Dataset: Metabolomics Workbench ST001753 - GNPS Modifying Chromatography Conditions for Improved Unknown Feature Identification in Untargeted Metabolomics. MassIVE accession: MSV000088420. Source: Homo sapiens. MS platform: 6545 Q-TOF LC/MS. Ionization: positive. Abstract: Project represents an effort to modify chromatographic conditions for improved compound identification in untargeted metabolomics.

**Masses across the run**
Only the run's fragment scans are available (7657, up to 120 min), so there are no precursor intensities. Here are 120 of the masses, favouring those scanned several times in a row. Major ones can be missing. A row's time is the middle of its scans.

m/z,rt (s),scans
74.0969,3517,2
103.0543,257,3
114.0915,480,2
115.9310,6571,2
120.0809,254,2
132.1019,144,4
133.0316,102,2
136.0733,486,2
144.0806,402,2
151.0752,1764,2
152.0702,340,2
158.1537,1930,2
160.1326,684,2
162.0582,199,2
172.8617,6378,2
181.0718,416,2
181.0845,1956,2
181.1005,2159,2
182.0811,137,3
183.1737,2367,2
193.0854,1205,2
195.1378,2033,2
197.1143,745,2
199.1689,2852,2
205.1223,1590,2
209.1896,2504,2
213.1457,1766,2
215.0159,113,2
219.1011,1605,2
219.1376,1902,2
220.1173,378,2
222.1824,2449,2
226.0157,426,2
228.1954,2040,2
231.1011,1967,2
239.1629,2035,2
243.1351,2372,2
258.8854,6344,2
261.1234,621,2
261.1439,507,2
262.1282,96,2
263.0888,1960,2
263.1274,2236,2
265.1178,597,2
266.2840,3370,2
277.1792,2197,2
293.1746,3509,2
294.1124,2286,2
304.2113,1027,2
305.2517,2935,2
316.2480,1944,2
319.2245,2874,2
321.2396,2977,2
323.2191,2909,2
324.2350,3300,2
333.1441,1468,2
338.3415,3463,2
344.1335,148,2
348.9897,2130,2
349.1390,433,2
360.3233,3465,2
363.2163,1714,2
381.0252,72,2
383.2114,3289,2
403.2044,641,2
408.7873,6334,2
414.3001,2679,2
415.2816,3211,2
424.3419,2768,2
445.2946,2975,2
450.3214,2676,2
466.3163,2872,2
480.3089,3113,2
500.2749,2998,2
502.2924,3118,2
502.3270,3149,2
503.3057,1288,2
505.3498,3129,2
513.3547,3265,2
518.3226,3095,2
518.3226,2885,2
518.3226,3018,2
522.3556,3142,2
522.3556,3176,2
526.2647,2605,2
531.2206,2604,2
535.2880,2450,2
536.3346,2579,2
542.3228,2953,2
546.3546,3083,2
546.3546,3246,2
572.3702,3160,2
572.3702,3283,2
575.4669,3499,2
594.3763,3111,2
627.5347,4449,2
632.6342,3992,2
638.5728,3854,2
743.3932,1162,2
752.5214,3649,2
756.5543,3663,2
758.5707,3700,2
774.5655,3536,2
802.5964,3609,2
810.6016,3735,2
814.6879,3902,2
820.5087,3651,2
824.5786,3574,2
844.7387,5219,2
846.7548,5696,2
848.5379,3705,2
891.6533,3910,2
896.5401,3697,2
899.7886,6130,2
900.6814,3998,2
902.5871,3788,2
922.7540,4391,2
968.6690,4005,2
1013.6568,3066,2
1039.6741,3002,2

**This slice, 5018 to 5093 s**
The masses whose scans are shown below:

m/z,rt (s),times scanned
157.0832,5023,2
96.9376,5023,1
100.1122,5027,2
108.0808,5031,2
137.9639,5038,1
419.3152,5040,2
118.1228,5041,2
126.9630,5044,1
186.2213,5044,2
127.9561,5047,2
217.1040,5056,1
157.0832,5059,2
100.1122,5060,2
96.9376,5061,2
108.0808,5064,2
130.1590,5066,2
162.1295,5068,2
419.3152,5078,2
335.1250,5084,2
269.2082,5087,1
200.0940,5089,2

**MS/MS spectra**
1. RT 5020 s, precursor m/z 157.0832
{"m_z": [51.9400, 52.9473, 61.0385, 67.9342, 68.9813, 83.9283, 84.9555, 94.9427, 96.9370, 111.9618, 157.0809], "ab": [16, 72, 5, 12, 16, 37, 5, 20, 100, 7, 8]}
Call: Likely inorganic or metal-containing ion.

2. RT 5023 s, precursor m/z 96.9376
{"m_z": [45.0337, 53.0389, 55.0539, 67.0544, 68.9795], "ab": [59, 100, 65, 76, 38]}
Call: No annotation.

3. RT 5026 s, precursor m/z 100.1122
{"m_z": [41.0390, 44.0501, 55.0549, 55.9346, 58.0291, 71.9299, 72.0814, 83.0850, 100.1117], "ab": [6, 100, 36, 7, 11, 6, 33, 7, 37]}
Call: C6H14N+; most likely C6H13N as [M+H]+. No structure assigned.
Annotated peaks:
  100.1117: C6H14N+ (precursor)
  83.0850: C6H11+ loss of NH3
  72.0814: C4H10N+ loss of C2H4
  55.0549: C4H7+ loss of C2H7N
  44.0501: C2H6N+ loss of C4H8
  41.0390: C3H5+ loss of C3H9N
Possible structures for C6H13N [M+H]+ (probability):
  CC1CCCCN1 (13%)
  Cyclohexylamine, NC1CCCCC1 (6%)
  2,5-dimethylpyrrolidine, CC1CCC(C)N1 (3%)
  none of these (78%)

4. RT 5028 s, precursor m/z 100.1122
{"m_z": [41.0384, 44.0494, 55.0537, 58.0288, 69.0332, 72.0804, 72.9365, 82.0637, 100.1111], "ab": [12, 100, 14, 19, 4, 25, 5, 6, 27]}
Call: C6H14N+; most likely C6H13N as [M+H]+. No structure assigned.
Annotated peaks:
  100.1111: C6H14N+ (precursor)
  72.0804: C4H10N+ loss of C2H4
  55.0537: C4H7+ loss of C2H7N
  44.0494: C2H6N+ loss of C4H8
  41.0384: C3H5+ loss of C3H9N
Possible structures for C6H13N [M+H]+ (probability):
  CC1CCCCN1 (13%)
  Cyclohexylamine, NC1CCCCC1 (6%)
  2,5-dimethylpyrrolidine, CC1CCC(C)N1 (3%)
  none of these (78%)

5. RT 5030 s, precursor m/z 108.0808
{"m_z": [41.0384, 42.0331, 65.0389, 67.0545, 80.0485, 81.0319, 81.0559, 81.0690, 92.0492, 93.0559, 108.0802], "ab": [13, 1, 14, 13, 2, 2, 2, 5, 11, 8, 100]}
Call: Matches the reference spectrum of 2,6-Dimethylpyridine. Formula C7H9N, ion [M+H]+, structure Cc1cccc(C)n1. (Organoheterocyclic compounds / Pyridines and derivatives).
Annotated peaks:
  108.0802: C7H10N+ (precursor)
  92.0492: C6H6N+ loss of CH4
  80.0485: C5H6N+ loss of C2H4
  67.0545: C5H7+ loss of C2H3N
  65.0389: C5H5+ loss of C2H5N
  42.0331: C2H4N+ loss of C5H6
  41.0384: C3H5+ loss of C4H5N

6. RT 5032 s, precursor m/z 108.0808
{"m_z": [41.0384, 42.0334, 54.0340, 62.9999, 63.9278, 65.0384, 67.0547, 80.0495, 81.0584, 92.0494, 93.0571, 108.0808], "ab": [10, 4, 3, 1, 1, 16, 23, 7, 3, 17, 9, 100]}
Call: Putatively 2,6-Dimethylpyridine (C7H9N, [M+H]+): Cc1cccc(C)n1.
Annotated peaks:
  108.0808: C7H10N+ (precursor)
  93.0571: C6H7N+•
  92.0494: C6H6N+ loss of CH4
  80.0495: C5H6N+ loss of C2H4
  67.0547: C5H7+ loss of C2H3N
  65.0384: C5H5+ loss of C2H5N
  42.0334: C2H4N+ loss of C5H6
  41.0384: C3H5+ loss of C4H5N

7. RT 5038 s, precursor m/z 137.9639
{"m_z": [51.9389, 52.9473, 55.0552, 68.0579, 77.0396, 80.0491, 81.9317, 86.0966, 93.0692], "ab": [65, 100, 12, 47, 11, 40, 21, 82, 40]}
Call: No confident match or formula.

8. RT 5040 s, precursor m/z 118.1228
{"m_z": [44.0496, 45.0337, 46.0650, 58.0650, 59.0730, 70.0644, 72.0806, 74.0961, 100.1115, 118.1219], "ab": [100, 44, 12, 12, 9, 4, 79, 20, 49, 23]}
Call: [M+H]+ of N,N-Diethylethanolamine (C6H15NO); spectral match. CCN(CC)CCO.
Annotated peaks:
  118.1219: C6H16NO+ (precursor)
  100.1115: C6H14N+ loss of H2O
  74.0961: C4H12N+ loss of C2H4O
  72.0806: C4H10N+ loss of C2H6O
  70.0644: C4H8N+
  58.0650: C3H8N+ loss of C3H8O
  46.0650: C2H8N+ loss of C4H8O
  45.0337: C2H5O+ loss of C4H11N
  44.0496: C2H6N+ loss of C4H10O

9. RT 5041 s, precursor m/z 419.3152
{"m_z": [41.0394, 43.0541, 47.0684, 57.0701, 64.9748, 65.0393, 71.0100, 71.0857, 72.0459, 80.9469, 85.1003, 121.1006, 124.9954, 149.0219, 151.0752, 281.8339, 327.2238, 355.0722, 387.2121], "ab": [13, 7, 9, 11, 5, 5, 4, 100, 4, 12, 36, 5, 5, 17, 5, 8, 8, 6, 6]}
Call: C26H43O4+; most likely C26H42O4 as [M+H]+. No structure assigned. Likely class: Benzene and substituted derivatives.
Annotated peaks:
  151.0752: C9H11O2+
  121.1006: C9H13+
  85.1003: C6H13+
  71.0857: C5H11+
  65.0393: C5H5+
  57.0701: C4H9+
  43.0541: C3H7+
  41.0394: C3H5+
Possible structures for C26H42O4 [M+H]+ (probability):
  Bis(3,5,5-trimethylhexyl) phthalate, CC(CCOC(=O)c1ccccc1C(=O)OCCC(C)CC(C)(C)C)CC(C)(C)C (21%)
  Diisononyl phthalate, CC(C)CCCCCCOC(=O)c1ccccc1C(=O)OCCCCCCC(C)C (7%)
  bis(4,6-dimethylheptyl) benzene-1,2-dicarboxylate, CC(C)CC(C)CCCOC(=O)c1ccccc1C(=O)OCCCC(C)CC(C)C (4%)
  none of these (68%)

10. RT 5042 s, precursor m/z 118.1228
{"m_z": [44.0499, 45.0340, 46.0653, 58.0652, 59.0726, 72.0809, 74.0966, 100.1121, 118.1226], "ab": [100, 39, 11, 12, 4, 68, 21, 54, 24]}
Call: Level 2: N,N-Diethylethanolamine | C6H15NO | [M+H]+ | C(CO)N(CC)CC. Class: Organonitrogen compounds.
Annotated peaks:
  118.1226: C6H16NO+ (precursor)
  100.1121: C6H14N+ loss of H2O
  74.0966: C4H12N+ loss of C2H4O
  72.0809: C4H10N+ loss of C2H6O
  58.0652: C3H8N+ loss of C3H8O
  46.0653: C2H8N+ loss of C4H8O
  45.0340: C2H5O+ loss of C4H11N
  44.0499: C2H6N+ loss of C4H10O

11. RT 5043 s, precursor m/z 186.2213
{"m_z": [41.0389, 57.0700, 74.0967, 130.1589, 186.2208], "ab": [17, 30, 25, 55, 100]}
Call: Putatively Tributylamine (C12H27N, [M+H]+): C(CC)CN(CCCC)CCCC.
Annotated peaks:
  186.2208: C12H28N+ (precursor)
  130.1589: C8H20N+ (*N(CCCC)CCCC)
  74.0967: C4H12N+ loss of C8H16
  57.0700: C4H9+ (*CCCC)

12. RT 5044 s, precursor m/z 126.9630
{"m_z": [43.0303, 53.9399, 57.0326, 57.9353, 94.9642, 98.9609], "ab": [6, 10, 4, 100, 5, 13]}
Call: Likely inorganic or metal-containing ion.

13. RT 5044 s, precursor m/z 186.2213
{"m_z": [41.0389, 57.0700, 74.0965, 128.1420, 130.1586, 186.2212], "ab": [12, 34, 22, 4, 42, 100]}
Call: Ion formula C12H28N+; adduct and structure open.
Annotated peaks:
  186.2212: C12H28N+ (precursor)
  130.1586: C8H20N+ loss of C4H8
  74.0965: C4H12N+ loss of C8H16
  57.0700: C4H9+ loss of C8H19N
  41.0389: C3H5+

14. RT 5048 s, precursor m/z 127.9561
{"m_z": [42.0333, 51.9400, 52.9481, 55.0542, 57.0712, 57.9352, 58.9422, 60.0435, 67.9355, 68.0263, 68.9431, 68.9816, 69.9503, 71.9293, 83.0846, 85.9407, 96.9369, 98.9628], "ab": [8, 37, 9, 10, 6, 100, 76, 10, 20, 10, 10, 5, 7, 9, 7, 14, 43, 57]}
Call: Likely inorganic or metal-containing ion.

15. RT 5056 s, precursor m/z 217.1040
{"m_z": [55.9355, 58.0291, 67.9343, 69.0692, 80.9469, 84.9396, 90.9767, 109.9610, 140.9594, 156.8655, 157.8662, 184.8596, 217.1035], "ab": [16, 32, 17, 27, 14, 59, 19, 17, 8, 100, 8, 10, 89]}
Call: Unassigned.

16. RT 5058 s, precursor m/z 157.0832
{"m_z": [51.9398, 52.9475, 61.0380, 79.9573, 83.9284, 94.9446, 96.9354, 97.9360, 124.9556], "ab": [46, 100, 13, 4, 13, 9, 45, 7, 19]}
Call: Likely inorganic or metal-containing ion.

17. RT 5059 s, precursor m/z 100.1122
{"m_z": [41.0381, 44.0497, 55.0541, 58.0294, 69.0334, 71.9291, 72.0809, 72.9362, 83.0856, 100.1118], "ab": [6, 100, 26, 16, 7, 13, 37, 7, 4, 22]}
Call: C6H14N+; most likely C6H13N as [M+H]+. No structure assigned.
Annotated peaks:
  100.1118: C6H14N+ (precursor)
  83.0856: C6H11+ loss of NH3
  72.0809: C4H10N+ loss of C2H4
  55.0541: C4H7+ loss of C2H7N
  44.0497: C2H6N+ loss of C4H8
  41.0381: C3H5+ loss of C3H9N
Possible structures for C6H13N [M+H]+ (probability):
  CC1CCCCN1 (13%)
  Cyclohexylamine, NC1CCCCC1 (6%)
  2,5-dimethylpyrrolidine, CC1CCC(C)N1 (3%)
  none of these (78%)

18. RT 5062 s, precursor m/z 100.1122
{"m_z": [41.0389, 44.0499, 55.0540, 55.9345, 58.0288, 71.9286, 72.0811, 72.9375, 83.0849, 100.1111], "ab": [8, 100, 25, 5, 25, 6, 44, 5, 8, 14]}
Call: C6H14N+; most likely C6H13N as [M+H]+. No structure assigned.
Annotated peaks:
  100.1111: C6H14N+ (precursor)
  83.0849: C6H11+ loss of NH3
  72.0811: C4H10N+ loss of C2H4
  55.0540: C4H7+ loss of C2H7N
  44.0499: C2H6N+ loss of C4H8
  41.0389: C3H5+ loss of C3H9N
Possible structures for C6H13N [M+H]+ (probability):
  CC1CCCCN1 (13%)
  Cyclohexylamine, NC1CCCCC1 (6%)
  2,5-dimethylpyrrolidine, CC1CCC(C)N1 (3%)
  none of these (78%)

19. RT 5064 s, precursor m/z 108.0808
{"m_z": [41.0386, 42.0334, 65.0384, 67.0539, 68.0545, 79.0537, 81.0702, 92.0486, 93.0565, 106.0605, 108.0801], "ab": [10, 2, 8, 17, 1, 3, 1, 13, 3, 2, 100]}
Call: 2,6-Dimethylpyridine, C7H9N, [M+H]+, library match (level 2). SMILES n1c(C)cccc1C.
Annotated peaks:
  108.0801: C7H10N+ (precursor)
  93.0565: C6H7N+•
  92.0486: C6H6N+ loss of CH4
  79.0537: C6H7+ loss of CH3N
  67.0539: C5H7+ loss of C2H3N
  65.0384: C5H5+ loss of C2H5N
  42.0334: C2H4N+ loss of C5H6
  41.0386: C3H5+ loss of C4H5N

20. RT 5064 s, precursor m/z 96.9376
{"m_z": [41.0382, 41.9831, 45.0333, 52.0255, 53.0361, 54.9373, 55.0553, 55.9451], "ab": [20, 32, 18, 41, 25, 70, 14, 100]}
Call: Likely inorganic or metal-containing ion.

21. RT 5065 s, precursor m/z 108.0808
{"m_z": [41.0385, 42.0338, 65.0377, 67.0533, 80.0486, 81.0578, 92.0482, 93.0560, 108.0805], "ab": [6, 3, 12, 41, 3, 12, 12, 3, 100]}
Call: Neutral formula C7H9N ([M+H]+); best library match 2,6-Dimethylpyridine, SMILES Cc1cccc(C)n1.
Annotated peaks:
  108.0805: C7H10N+ (precursor)
  80.0486: C5H6N+ loss of C2H4
  67.0533: C5H7+ loss of C2H3N
  65.0377: C5H5+ loss of C2H5N
  42.0338: C2H4N+ loss of C5H6
  41.0385: C3H5+ loss of C4H5N

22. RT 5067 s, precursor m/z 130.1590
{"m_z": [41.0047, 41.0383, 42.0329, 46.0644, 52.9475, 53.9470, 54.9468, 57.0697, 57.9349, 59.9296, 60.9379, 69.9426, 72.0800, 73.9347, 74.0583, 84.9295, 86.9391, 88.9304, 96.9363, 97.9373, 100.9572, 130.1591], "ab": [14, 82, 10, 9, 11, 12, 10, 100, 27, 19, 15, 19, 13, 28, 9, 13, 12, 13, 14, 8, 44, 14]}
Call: Ion formula C8H20N+; adduct and structure open. Much of the strong signal is not assigned to this ion.

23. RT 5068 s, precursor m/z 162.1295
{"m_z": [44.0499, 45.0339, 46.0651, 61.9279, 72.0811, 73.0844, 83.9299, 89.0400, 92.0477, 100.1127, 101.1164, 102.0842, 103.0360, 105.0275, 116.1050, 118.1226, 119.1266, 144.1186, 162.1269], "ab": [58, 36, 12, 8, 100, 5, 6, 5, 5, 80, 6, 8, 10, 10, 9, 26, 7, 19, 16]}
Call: Losses from the precursor: H2O to 144.1186. Fragments with one fitting formula: 72.0811 C4H10N+, 46.0651 C2H8N+, 44.0499 C2H6N+.

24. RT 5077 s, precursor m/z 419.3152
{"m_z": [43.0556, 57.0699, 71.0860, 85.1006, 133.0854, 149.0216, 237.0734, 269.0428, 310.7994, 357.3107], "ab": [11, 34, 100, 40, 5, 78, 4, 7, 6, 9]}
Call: Tentative composition C26H43O4+. This spectrum alone may not be enough to confirm it.
Annotated peaks:
  85.1006: C6H13+
  71.0860: C5H11+
  57.0699: C4H9+

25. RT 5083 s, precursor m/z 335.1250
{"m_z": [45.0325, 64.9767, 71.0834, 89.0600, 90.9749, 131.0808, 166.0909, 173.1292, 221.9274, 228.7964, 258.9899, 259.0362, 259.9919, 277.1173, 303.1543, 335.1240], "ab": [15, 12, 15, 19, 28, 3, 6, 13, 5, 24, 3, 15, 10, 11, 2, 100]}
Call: Fragments with one fitting formula: 131.0808 C5H11N2O2+, 89.0600 C4H9O2+, 45.0325 C2H5O+.

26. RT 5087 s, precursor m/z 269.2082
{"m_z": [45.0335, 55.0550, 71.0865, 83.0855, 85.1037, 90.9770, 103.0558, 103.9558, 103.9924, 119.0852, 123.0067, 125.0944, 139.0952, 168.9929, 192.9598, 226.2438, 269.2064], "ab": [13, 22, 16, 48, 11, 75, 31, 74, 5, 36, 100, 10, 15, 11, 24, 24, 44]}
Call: Fragments with one fitting formula: 55.0550 C4H7+, 45.0335 C2H5O+.

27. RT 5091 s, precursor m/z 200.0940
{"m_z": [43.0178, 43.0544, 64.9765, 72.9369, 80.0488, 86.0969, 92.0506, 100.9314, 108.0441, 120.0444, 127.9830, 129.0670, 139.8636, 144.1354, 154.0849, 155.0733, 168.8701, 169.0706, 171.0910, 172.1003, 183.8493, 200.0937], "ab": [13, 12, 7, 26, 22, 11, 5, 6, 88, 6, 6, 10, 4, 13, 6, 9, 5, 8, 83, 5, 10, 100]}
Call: Fragments with one fitting formula: 171.0910 C11H11N2+, 86.0969 C5H12N+, 80.0488 C5H6N+, 43.0544 C3H7+.

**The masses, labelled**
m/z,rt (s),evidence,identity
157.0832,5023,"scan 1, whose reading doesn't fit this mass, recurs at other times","no label (perhaps background, or a peak's tail)"
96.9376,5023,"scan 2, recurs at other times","no label (perhaps background, or a peak's tail)"
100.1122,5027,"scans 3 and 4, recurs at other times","probably C6H13N [M+H]+ (perhaps background, or a peak's tail)"
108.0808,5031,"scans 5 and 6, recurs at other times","putatively 2,6-Dimethylpyridine, C7H9N [M+H]+, usually a lab contaminant (perhaps background, or a peak's tail)"
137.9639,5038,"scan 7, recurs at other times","no label (perhaps background, or a peak's tail)"
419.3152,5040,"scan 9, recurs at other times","probably C26H42O4 [M+H]+ (perhaps background, or a peak's tail)"
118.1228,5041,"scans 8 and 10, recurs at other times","putatively N,N-Diethylethanolamine, C6H15NO [M+H]+, usually a lab contaminant (perhaps background, or a peak's tail)"
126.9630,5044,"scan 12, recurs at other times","probably an inorganic or metal-containing ion (perhaps background, or a peak's tail)"
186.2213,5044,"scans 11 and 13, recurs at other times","putatively Tributylamine, C12H27N [M+H]+, usually a lab contaminant (perhaps background, or a peak's tail)"
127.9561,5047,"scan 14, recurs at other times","probably an inorganic or metal-containing ion (perhaps background, or a peak's tail)"
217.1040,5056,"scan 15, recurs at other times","no label (perhaps background, or a peak's tail)"
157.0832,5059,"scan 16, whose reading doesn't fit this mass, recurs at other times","no label (perhaps background, or a peak's tail)"
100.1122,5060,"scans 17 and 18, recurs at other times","probably C6H13N [M+H]+ (perhaps background, or a peak's tail)"
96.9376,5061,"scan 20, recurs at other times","probably an inorganic or metal-containing ion (perhaps background, or a peak's tail)"
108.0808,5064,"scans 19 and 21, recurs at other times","putatively 2,6-Dimethylpyridine, C7H9N [M+H]+, usually a lab contaminant (perhaps background, or a peak's tail)"
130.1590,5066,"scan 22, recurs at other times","probably C8H20N+ (the spectrum may be mixed) (perhaps background, or a peak's tail)"
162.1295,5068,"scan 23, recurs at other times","no label (perhaps background, or a peak's tail)"
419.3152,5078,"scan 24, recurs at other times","tentatively C26H43O4+ (perhaps background, or a peak's tail)"
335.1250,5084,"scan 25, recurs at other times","no label (perhaps background, or a peak's tail)"
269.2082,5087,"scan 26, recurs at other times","no label (perhaps background, or a peak's tail)"
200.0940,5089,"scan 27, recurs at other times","no label (perhaps background, or a peak's tail)"